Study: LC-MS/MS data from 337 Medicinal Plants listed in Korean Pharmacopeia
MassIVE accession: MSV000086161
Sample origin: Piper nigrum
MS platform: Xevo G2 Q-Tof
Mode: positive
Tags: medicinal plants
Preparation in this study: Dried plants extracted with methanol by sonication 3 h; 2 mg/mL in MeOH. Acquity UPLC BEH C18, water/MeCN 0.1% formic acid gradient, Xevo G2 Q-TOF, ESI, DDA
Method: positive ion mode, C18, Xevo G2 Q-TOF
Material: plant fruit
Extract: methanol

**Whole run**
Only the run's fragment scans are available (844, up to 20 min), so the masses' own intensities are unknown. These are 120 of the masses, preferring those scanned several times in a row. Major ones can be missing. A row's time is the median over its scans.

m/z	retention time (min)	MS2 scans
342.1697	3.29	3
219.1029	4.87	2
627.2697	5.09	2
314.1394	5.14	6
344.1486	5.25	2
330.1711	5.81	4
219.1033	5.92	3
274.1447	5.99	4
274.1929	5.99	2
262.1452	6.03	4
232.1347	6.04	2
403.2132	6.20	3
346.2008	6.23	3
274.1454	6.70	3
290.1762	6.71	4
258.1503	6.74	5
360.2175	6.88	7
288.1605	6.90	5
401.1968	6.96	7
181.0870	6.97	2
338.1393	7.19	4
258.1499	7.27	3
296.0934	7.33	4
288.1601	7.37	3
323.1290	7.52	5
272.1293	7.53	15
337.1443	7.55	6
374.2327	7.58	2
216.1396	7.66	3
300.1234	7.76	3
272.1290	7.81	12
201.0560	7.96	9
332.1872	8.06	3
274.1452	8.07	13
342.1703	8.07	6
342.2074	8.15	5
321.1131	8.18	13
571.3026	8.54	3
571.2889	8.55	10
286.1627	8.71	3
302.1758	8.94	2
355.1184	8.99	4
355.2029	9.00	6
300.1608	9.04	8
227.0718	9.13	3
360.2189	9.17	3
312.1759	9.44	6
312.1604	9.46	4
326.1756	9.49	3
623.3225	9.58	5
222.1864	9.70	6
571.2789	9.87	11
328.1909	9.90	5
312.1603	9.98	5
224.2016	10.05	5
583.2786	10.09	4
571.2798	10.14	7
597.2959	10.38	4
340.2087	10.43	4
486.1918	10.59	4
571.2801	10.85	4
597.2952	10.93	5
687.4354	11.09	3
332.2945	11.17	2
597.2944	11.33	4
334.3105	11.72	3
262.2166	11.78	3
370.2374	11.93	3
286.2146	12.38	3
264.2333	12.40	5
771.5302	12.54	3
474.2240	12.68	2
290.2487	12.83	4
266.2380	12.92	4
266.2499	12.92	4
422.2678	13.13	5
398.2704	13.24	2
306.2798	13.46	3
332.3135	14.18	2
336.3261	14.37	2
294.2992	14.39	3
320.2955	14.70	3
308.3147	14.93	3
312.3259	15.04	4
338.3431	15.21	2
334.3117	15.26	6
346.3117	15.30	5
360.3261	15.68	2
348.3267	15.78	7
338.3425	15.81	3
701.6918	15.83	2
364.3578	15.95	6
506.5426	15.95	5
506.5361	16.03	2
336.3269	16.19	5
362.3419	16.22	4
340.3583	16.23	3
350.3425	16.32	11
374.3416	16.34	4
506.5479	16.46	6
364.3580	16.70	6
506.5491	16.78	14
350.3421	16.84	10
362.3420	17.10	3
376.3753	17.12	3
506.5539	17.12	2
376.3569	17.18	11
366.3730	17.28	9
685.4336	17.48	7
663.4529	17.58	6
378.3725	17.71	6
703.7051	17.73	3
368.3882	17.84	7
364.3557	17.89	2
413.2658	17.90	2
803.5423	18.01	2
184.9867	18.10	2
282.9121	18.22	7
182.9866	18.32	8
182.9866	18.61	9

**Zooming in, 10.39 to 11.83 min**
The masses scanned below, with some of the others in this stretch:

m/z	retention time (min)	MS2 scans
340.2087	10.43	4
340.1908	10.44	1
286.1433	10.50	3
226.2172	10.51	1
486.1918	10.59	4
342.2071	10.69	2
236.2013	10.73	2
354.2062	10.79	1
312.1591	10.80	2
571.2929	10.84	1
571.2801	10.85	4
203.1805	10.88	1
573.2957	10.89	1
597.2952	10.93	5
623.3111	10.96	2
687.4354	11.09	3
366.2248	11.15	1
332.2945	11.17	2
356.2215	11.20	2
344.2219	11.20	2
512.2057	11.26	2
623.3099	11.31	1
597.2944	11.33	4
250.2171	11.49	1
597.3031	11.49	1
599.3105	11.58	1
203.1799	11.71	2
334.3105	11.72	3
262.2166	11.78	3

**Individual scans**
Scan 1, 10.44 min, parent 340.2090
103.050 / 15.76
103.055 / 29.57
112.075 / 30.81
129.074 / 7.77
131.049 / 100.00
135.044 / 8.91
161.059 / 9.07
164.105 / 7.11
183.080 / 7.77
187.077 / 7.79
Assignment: By mass alone: 103.055 C8H7+, 103.050 C3H7N2O2+.

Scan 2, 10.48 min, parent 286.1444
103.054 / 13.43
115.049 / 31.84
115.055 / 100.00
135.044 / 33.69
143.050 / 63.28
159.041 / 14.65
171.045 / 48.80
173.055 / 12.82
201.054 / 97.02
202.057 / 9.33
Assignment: By mass alone: 115.055 C9H7+.

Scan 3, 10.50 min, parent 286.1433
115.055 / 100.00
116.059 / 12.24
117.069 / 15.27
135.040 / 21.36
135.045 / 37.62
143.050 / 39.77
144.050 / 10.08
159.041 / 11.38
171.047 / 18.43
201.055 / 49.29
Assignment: Composition C17H20NO3+; not identified further. Confidence 1.00.
Peak assignments: 201.055 = C12H9O3+ | 143.050 = C10H7O+ | 135.045 = C8H7O2+ | 115.055 = C9H7+

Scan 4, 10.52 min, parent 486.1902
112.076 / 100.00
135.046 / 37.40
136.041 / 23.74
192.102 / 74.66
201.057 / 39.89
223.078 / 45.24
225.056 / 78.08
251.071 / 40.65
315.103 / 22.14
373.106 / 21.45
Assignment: Likely formula C29H27NO6 ([M+H]+, ion C29H28NO6+). Confidence 0.77.
Peak assignments: 373.106 = C23H17O5+ | 315.103 = C21H15O3+ | 251.071 = C16H11O3+ | 225.056 = C14H9O3+ | 223.078 = C15H11O2+ | 201.057 = C12H9O3+ | 192.102 = C11H14NO2+ | 136.041 = C7H6NO2+ | 135.046 = C8H7O2+ | 112.076 = C6H10NO+

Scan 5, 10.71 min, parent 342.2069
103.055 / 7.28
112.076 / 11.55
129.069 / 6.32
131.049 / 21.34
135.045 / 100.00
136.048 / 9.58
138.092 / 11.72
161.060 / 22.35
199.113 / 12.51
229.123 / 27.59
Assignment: Putatively Pipernonaline (C21H27NO3, [M+H]+): O=C(C=CCCCCC=Cc1ccc2c(c1)OCO2)N1CCCCC1.
Peak assignments: 229.123 = C15H17O2+ from *C=CCCCCC=Cc1ccc2c(c1)OCO2 | 199.113 = C14H15O+ | 161.060 = C10H9O2+ from *CC=Cc1ccc2c(c1)OCO2 | 138.092 = C8H12NO+ from *C=CC(=O)N1CCCCC1 | 135.045 = C8H7O2+ | 112.076 = C6H10NO+ from *C(=O)N1CCCCC1 | 103.055 = C8H7+

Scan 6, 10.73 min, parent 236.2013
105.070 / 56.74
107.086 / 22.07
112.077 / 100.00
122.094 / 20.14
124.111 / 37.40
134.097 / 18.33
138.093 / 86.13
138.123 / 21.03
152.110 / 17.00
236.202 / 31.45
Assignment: Probably FA 10:2 amide of piperidine, C15H25NO, as [M+H]+. Confidence 0.74.
Peak assignments: 236.202 = C15H26NO+ (precursor) | 138.093 = C8H12NO+ | 134.097 = C9H12N+ | 112.077 = C6H10NO+ | 107.086 = C8H11+ | 105.070 = C8H9+

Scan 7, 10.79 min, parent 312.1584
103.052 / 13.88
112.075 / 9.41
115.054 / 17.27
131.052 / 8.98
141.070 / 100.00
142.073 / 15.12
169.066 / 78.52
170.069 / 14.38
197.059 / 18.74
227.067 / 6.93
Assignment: Composition C19H22NO3+; not identified further. Confidence 1.00.
Peak assignments: 197.059 = C13H9O2+ | 169.066 = C12H9O+ | 141.070 = C11H9+ | 115.054 = C9H7+ | 112.075 = C6H10NO+

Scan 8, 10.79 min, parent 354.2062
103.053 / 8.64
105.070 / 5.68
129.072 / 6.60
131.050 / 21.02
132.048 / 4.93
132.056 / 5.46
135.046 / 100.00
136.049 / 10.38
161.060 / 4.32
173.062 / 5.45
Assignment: Composition C22H28NO3+; not identified further. Confidence 1.00. Likely class: Benzodioxoles.
Peak assignments: 173.062 = C11H9O2+ | 161.060 = C10H9O2+ | 135.046 = C8H7O2+ | 131.050 = C9H7O+ | 129.072 = C10H9+ | 105.070 = C8H9+

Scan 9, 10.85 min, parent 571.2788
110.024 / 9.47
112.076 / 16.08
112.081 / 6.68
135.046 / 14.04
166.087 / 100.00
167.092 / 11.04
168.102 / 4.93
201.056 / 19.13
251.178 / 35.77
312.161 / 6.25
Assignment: Likely formula C34H38N2O6 ([M+H]+, ion C34H39N2O6+). Confidence 0.94.
Peak assignments: 312.161 = C19H22NO3+ | 251.178 = C14H23N2O2+ | 201.056 = C12H9O3+ | 168.102 = C9H14NO2+ | 166.087 = C9H12NO2+ | 135.046 = C8H7O2+ | 112.076 = C6H10NO+ | 110.024 = C5H4NO2+
Ranked candidates for C34H38N2O6 [M+H]+: O=C(C1C(C=Cc2ccc3c(c2)OCO3)C(C=Cc2ccc3c(c2)OCO3)C1C(=O)N1CCCCC1)N1CCCCC1 0.18 | O=C(C1C(C=CC=Cc2ccc3c(c2)OCO3)C(c2ccc3c(c2)OCO3)C1C(=O)N1CCCCC1)N1CCCCC1 (in silico) 0.05 | something else 0.77

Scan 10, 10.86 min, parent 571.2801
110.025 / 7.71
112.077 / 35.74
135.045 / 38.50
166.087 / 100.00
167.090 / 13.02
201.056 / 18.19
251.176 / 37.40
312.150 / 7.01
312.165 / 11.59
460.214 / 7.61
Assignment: Likely formula C34H38N2O6 ([M+H]+, ion C34H39N2O6+). Confidence 0.92.
Peak assignments: 460.214 = C28H30NO5+ | 251.176 = C14H23N2O2+ | 201.056 = C12H9O3+ | 166.087 = C9H12NO2+ | 135.045 = C8H7O2+ | 112.077 = C6H10NO+ | 110.025 = C5H4NO2+
Ranked candidates for C34H38N2O6 [M+H]+: O=C(C1C(C=Cc2ccc3c(c2)OCO3)C(C=Cc2ccc3c(c2)OCO3)C1C(=O)N1CCCCC1)N1CCCCC1 0.18 | O=C(C1C(C=CC=Cc2ccc3c(c2)OCO3)C(c2ccc3c(c2)OCO3)C1C(=O)N1CCCCC1)N1CCCCC1 (in silico) 0.05 | something else 0.77

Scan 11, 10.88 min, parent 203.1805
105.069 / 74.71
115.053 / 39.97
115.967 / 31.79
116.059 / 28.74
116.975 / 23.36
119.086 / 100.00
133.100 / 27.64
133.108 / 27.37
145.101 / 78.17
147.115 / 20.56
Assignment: Best ion formula, uncertain: C15H23+. Some main peaks are unassigned, so the spectrum may be mixed.

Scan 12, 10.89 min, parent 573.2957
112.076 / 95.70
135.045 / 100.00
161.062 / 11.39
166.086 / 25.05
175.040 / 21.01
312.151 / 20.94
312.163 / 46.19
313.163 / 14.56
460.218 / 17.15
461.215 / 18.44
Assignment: Likely formula C34H40N2O6 ([M+H]+, ion C34H41N2O6+). Confidence 0.94.
Peak assignments: 461.215 = C32H29O3+ | 313.163 = C23H21O+ | 312.163 = C19H22NO3+ | 175.040 = C10H7O3+ | 161.062 = C10H9O2+ | 135.045 = C8H7O2+ | 112.076 = C6H10NO+
Ranked candidates for C34H40N2O6 [M+H]+: O=C(C1C=CC(c2ccc3c(c2)OCO3)C(C(=O)N2CCCCC2)C1CCc1ccc2c(c1)OCO2)N1CCCCC1 0.27 | O=C(C=CC1C(CCc2ccc3c(c2)OCO3)C(C(=O)N2CCCCC2)C1c1ccc2c(c1)OCO2)N1CCCCC1 0.06 | O=C(C1C=CC(c2ccc3c(c2)OCO3)C(CCc2ccc3c(c2)OCO3)C1C(=O)N1CCCCC1)N1CCCCC1 (in silico) 0.05 | something else 0.62

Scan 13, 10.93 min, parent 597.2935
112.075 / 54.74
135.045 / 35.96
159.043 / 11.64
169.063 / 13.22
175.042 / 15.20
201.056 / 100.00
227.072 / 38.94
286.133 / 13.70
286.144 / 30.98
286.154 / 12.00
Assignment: Likely formula C36H40N2O6 ([M+H]+, ion C36H41N2O6+). Confidence 0.91.
Peak assignments: 286.144 = C17H20NO3+ | 227.072 = C14H11O3+ | 201.056 = C12H9O3+ | 175.042 = C10H7O3+ | 169.063 = C7H9N2O3+ | 135.045 = C8H7O2+ | 112.075 = C6H10NO+
Ranked candidates for C36H40N2O6 [M+H]+: O=C(C=CC1C(C=Cc2ccc3c(c2)OCO3)C(C=Cc2ccc3c(c2)OCO3)C1C(=O)N1CCCCC1)N1CCCCC1 0.10 | O=C(C=CC1C(C=Cc2ccc3c(c2)OCO3)C(C=CC(=O)N2CCCCC2)C1c1ccc2c(c1)OCO2)N1CCCCC1 (in silico) 0.08 | Pipercyclobutanamide B, O=C(C=CC1C(C=CC=Cc2ccc3c(c2)OCO3)C(C(=O)N2CCCCC2)C1c1ccc2c(c1)OCO2)N1CCCCC1 0.06 | something else 0.76

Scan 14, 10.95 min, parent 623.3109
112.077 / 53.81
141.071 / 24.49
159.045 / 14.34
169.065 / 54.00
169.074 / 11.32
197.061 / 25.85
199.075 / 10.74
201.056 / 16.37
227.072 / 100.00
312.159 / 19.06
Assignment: Likely formula C38H42N2O6 ([M+H]+, ion C38H43N2O6+). Confidence 0.75. Likely class: Benzodioxoles.
Peak assignments: 227.072 = C14H11O3+ | 201.056 = C12H9O3+ | 199.075 = C13H11O2+ | 197.061 = C13H9O2+ | 169.065 = C12H9O+ | 159.045 = C10H7O2+ | 141.071 = C11H9+ | 112.077 = C6H10NO+
Ranked candidates for C38H42N2O6 [M+H]+: O=C(C1C(C=CC=Cc2ccc3c(c2)OCO3)C(C=CC=Cc2ccc3c(c2)OCO3)C1C(=O)N1CCCCC1)N1CCCCC1 0.44 | O=C(C1C(C=CCCc2ccc3c(c2)OCO3)C(C=CC=Cc2ccc3c(c2)OCO3)C1C(=O)N1CCCCC1)N1CC=CCC1 (in silico) 0.05 | something else 0.51

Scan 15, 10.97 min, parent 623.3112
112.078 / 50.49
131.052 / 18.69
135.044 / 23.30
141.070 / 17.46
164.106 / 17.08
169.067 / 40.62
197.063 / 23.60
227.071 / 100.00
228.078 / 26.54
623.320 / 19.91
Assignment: Best ion formula, uncertain: C38H43N2O6+. Confidence 0.66. Likely class: Benzodioxoles.
Peak assignments: 623.320 = C38H43N2O6+ (precursor) | 227.071 = C14H11O3+ | 197.063 = C13H9O2+ | 169.067 = C12H9O+ | 141.070 = C11H9+ | 135.044 = C8H7O2+
Ranked candidates for C38H42N2O6 [M+H]+: O=C(C1C(C=CC=Cc2ccc3c(c2)OCO3)C(C=CC=Cc2ccc3c(c2)OCO3)C1C(=O)N1CCCCC1)N1CCCCC1 0.44 | O=C(C1C(C=CCCc2ccc3c(c2)OCO3)C(C=CC=Cc2ccc3c(c2)OCO3)C1C(=O)N1CCCCC1)N1CC=CCC1 (in silico) 0.04 | something else 0.52

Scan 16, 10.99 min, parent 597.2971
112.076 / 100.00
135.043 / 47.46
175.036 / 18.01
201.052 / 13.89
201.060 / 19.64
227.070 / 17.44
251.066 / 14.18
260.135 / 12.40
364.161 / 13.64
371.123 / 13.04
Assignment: Best ion formula, uncertain: C36H41N2O6+. Confidence 0.59.
Peak assignments: 371.123 = C19H19N2O6+ | 251.066 = C11H11N2O5+ | 201.052 = C7H9N2O5+ | 175.036 = C5H7N2O5+ | 112.076 = C6H10NO+
Ranked candidates for C36H40N2O6 [M+H]+: O=C(C1C(C=CC=Cc2ccc3c(c2)OCO3)C(C=Cc2ccc3c(c2)OCO3)C1C(=O)N1CCCCC1)N1CCCCC1 0.14 | O=C(C1C=CC(C=Cc2ccc3c(c2)OCO3)C(C=Cc2ccc3c(c2)OCO3)C1C(=O)N1CCCCC1)N1CCCCC1 0.05 | O=C(C1C=CC(c2ccc3c(c2)OCO3)C(C=CC=Cc2ccc3c(c2)OCO3)C1C(=O)N1CCCCC1)N1CCCCC1 0.03 | something else 0.78

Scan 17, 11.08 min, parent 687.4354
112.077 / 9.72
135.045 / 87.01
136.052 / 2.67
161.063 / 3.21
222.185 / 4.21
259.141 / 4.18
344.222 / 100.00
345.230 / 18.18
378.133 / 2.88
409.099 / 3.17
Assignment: Best ion formula, uncertain: C42H59N2O6+. Confidence 0.86.
Peak assignments: 345.230 = C18H33O6+ | 222.185 = C14H24NO+ | 135.045 = C8H7O2+ | 112.077 = C6H10NO+

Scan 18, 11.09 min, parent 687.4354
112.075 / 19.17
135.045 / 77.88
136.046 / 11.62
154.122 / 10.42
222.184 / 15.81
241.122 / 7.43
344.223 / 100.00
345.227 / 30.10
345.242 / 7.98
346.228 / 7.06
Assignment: Best ion formula, uncertain: C42H59N2O6+. Confidence 0.86. Likely class: Benzodioxoles.
Peak assignments: 344.223 = C21H30NO3+ | 241.122 = C16H17O2+ | 135.045 = C8H7O2+ | 112.075 = C6H10NO+

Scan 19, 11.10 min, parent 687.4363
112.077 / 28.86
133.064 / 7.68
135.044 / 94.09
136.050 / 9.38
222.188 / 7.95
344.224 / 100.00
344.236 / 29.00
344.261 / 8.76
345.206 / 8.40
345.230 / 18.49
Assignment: Best ion formula, uncertain: C42H59N2O6+. This scan alone may not settle the call. Confidence 0.84.
Peak assignments: 345.230 = C18H33O6+ | 344.261 = C22H34NO2+ | 344.224 = C21H30NO3+ | 222.188 = C14H24NO+ | 135.044 = C8H7O2+ | 112.077 = C6H10NO+

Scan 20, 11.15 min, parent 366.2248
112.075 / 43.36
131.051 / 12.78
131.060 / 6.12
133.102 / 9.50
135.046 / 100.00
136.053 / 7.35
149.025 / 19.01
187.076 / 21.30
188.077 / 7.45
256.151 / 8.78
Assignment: By mass alone: 133.102 C10H13+.

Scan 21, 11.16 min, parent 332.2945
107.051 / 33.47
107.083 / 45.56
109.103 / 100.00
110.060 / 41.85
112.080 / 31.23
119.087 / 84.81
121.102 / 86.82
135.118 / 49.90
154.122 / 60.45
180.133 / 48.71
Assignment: Best ion formula, uncertain: C22H38NO+.

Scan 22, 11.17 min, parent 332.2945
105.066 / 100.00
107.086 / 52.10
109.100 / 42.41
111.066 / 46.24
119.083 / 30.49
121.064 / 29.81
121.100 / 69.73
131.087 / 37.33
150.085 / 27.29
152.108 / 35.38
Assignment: Best ion formula, uncertain: C22H38NO+. This scan alone may not settle the call. Some main peaks are unassigned, so the spectrum may be mixed.

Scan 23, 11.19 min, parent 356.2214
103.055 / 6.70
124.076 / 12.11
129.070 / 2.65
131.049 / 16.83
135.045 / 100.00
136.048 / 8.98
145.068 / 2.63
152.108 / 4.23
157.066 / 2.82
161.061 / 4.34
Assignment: Composition C22H30NO3+; not identified further. Confidence 1.00.
Peak assignments: 161.061 = C10H9O2+ | 152.108 = C9H14NO+ | 135.045 = C8H7O2+ | 131.049 = C9H7O+ | 124.076 = C7H10NO+ | 103.055 = C8H7+

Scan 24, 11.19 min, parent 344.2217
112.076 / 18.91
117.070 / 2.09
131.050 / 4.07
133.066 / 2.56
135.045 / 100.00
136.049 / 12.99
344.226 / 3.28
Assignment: Neutral formula C21H29NO3 ([M+H]+); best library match Piperolein B, SMILES O=C(CCCCCCC=Cc1ccc2c(c1)OCO2)N1CCCCC1. Stereochemistry is not determined.
Peak assignments: 344.226 = C21H30NO3+ (precursor) | 135.045 = C8H7O2+ | 133.066 = C9H9O+ | 131.050 = C9H7O+ | 117.070 = C9H9+ | 112.076 = C6H10NO+ from *C(=O)N1CCCCC1

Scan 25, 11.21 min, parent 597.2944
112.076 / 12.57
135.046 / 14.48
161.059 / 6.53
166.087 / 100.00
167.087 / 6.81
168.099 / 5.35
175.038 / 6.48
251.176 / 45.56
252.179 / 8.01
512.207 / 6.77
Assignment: Likely formula C36H40N2O6 ([M+H]+, ion C36H41N2O6+). Confidence 0.86. Likely class: Benzodioxoles.
Peak assignments: 512.207 = C31H30NO6+ | 251.176 = C14H23N2O2+ | 167.087 = C13H11+ | 166.087 = C9H12NO2+ | 161.059 = C10H9O2+ | 135.046 = C8H7O2+ | 112.076 = C6H10NO+

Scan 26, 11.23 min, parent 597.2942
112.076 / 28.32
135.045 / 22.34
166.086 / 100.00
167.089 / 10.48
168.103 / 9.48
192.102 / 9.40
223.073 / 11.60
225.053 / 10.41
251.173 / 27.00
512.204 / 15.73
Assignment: Likely formula C36H40N2O6 ([M+H]+, ion C36H41N2O6+). Confidence 0.84.
Peak assignments: 225.053 = C9H9N2O5+ | 223.073 = C10H11N2O4+ | 192.102 = C11H14NO2+ | 168.103 = C9H14NO2+ | 166.086 = C9H12NO2+ | 135.045 = C8H7O2+ | 112.076 = C6H10NO+

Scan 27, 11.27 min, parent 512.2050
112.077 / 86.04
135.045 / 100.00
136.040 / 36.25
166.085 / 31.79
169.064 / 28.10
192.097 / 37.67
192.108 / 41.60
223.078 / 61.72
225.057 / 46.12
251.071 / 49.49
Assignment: No confident match or formula.

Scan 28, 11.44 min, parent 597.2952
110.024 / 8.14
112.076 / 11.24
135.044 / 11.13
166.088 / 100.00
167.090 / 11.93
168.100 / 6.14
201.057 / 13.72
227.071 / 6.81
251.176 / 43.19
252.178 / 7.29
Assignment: Likely formula C36H40N2O6 ([M+H]+, ion C36H41N2O6+). Confidence 0.87.
Peak assignments: 251.176 = C14H23N2O2+ | 227.071 = C14H11O3+ | 201.057 = C12H9O3+ | 166.088 = C9H12NO2+ | 135.044 = C8H7O2+ | 112.076 = C6H10NO+ | 110.024 = C5H4NO2+

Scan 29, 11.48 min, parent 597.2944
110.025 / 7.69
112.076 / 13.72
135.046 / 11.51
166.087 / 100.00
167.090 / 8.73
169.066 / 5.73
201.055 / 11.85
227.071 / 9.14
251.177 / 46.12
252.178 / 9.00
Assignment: Likely formula C36H40N2O6 ([M+H]+, ion C36H41N2O6+). Confidence 0.87.
Peak assignments: 251.177 = C14H23N2O2+ | 227.071 = C14H11O3+ | 201.055 = C12H9O3+ | 169.066 = C12H9O+ | 166.087 = C9H12NO2+ | 135.046 = C8H7O2+ | 112.076 = C6H10NO+ | 110.025 = C5H4NO2+

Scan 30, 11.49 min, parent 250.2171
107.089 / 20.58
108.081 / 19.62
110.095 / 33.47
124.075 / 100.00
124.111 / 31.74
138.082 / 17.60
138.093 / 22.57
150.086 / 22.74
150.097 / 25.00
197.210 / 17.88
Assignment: Best ion formula, uncertain: C16H28NO+.

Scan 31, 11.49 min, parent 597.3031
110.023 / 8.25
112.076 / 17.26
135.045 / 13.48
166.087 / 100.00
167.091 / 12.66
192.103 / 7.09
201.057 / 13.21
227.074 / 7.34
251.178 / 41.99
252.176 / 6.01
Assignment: Likely formula C36H40N2O6 ([M+H]+, ion C36H41N2O6+). Confidence 0.87.
Peak assignments: 252.176 = C18H22N+ | 251.178 = C14H23N2O2+ | 201.057 = C12H9O3+ | 192.103 = C11H14NO2+ | 166.087 = C9H12NO2+ | 135.045 = C8H7O2+ | 112.076 = C6H10NO+ | 110.023 = C5H4NO2+

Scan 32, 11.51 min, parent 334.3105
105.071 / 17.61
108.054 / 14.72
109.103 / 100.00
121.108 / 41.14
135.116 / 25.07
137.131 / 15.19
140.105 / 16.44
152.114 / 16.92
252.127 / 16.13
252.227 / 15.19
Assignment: By mass alone: 109.103 C8H13+, 105.071 C8H9+.

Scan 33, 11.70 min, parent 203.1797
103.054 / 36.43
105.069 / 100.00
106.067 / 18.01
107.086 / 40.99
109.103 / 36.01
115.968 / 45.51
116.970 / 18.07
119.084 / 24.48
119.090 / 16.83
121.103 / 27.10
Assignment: Composition C15H23+; not identified further. Confidence 0.98.
Peak assignments: 109.103 = C8H13+ | 107.086 = C8H11+ | 105.069 = C8H9+ | 103.054 = C8H7+

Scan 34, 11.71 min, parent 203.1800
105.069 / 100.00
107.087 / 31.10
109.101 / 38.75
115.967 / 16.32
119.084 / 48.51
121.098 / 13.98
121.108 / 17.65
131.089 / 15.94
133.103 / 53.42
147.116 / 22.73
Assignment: Composition C15H23+; not identified further. This scan alone may not settle the call. Confidence 0.96.
Peak assignments: 133.103 = C10H13+ | 109.101 = C8H13+ | 107.087 = C8H11+ | 105.069 = C8H9+

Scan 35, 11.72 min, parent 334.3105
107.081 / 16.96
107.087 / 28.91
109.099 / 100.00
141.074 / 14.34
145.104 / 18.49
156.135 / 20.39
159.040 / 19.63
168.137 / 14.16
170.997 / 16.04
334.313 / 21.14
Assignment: By mass alone: 107.087 C8H11+, 107.081 C3H11N2O2+.

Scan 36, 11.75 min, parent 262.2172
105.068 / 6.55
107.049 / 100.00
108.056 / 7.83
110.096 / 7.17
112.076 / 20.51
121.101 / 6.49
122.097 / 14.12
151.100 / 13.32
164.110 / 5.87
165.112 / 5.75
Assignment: Best ion formula, uncertain: C17H28NO+. Confidence 0.84.
Peak assignments: 122.097 = C8H12N+ | 121.101 = C9H13+ | 112.076 = C6H10NO+ | 110.096 = C7H12N+ | 107.049 = C7H7O+

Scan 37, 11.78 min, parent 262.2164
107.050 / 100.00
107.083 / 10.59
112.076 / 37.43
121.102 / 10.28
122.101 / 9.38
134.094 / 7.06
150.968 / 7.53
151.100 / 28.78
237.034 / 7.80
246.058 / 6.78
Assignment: Best ion formula, uncertain: C17H28NO+. Confidence 0.63.
Peak assignments: 121.102 = C9H13+ | 112.076 = C6H10NO+ | 107.050 = C7H7O+

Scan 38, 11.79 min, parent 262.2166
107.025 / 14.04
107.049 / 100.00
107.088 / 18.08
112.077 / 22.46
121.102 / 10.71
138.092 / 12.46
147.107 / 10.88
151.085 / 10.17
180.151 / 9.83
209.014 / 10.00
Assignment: Likely formula C17H27NO ([M+H]+, ion C17H28NO+). Confidence 0.84.
Peak assignments: 138.092 = C8H12NO+ | 121.102 = C9H13+ | 112.077 = C6H10NO+ | 107.088 = C8H11+ | 107.049 = C7H7O+

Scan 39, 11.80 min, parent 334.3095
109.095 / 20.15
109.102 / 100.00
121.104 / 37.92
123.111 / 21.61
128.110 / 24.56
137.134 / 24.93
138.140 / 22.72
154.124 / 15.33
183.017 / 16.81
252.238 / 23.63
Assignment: By mass alone: 137.134 C10H17+.

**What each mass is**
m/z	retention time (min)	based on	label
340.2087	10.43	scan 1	unknown
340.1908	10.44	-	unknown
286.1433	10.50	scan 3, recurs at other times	C17H20NO3+ (perhaps background, or a peak's tail)
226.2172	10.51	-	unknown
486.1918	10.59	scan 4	probably C29H27NO6 [M+H]+
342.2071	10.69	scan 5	putatively Pipernonaline, C21H27NO3 [M+H]+
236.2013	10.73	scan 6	likely FA 10:2 amide of piperidine, C15H25NO [M+H]+
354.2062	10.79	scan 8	C22H28NO3+
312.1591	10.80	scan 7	C19H22NO3+
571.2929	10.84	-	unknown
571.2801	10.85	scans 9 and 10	probably C34H38N2O6 [M+H]+
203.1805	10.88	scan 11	tentatively C15H23+ (the spectrum may be mixed)
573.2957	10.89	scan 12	probably C34H40N2O6 [M+H]+
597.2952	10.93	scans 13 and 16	probably C36H40N2O6 [M+H]+
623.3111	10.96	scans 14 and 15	probably C38H42N2O6 [M+H]+
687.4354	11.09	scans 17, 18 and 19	tentatively C42H59N2O6+
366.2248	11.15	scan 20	unknown
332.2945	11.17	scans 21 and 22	tentatively C22H38NO+
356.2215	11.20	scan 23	C22H30NO3+
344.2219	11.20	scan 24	putatively Piperolein B, C21H29NO3 [M+H]+
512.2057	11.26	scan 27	unknown
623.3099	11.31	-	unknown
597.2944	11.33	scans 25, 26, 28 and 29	probably C36H40N2O6 [M+H]+
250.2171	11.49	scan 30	tentatively C16H28NO+
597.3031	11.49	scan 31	probably C36H40N2O6 [M+H]+
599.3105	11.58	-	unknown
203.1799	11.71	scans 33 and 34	C15H23+
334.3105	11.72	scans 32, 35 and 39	unknown
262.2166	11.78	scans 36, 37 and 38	probably C17H27NO [M+H]+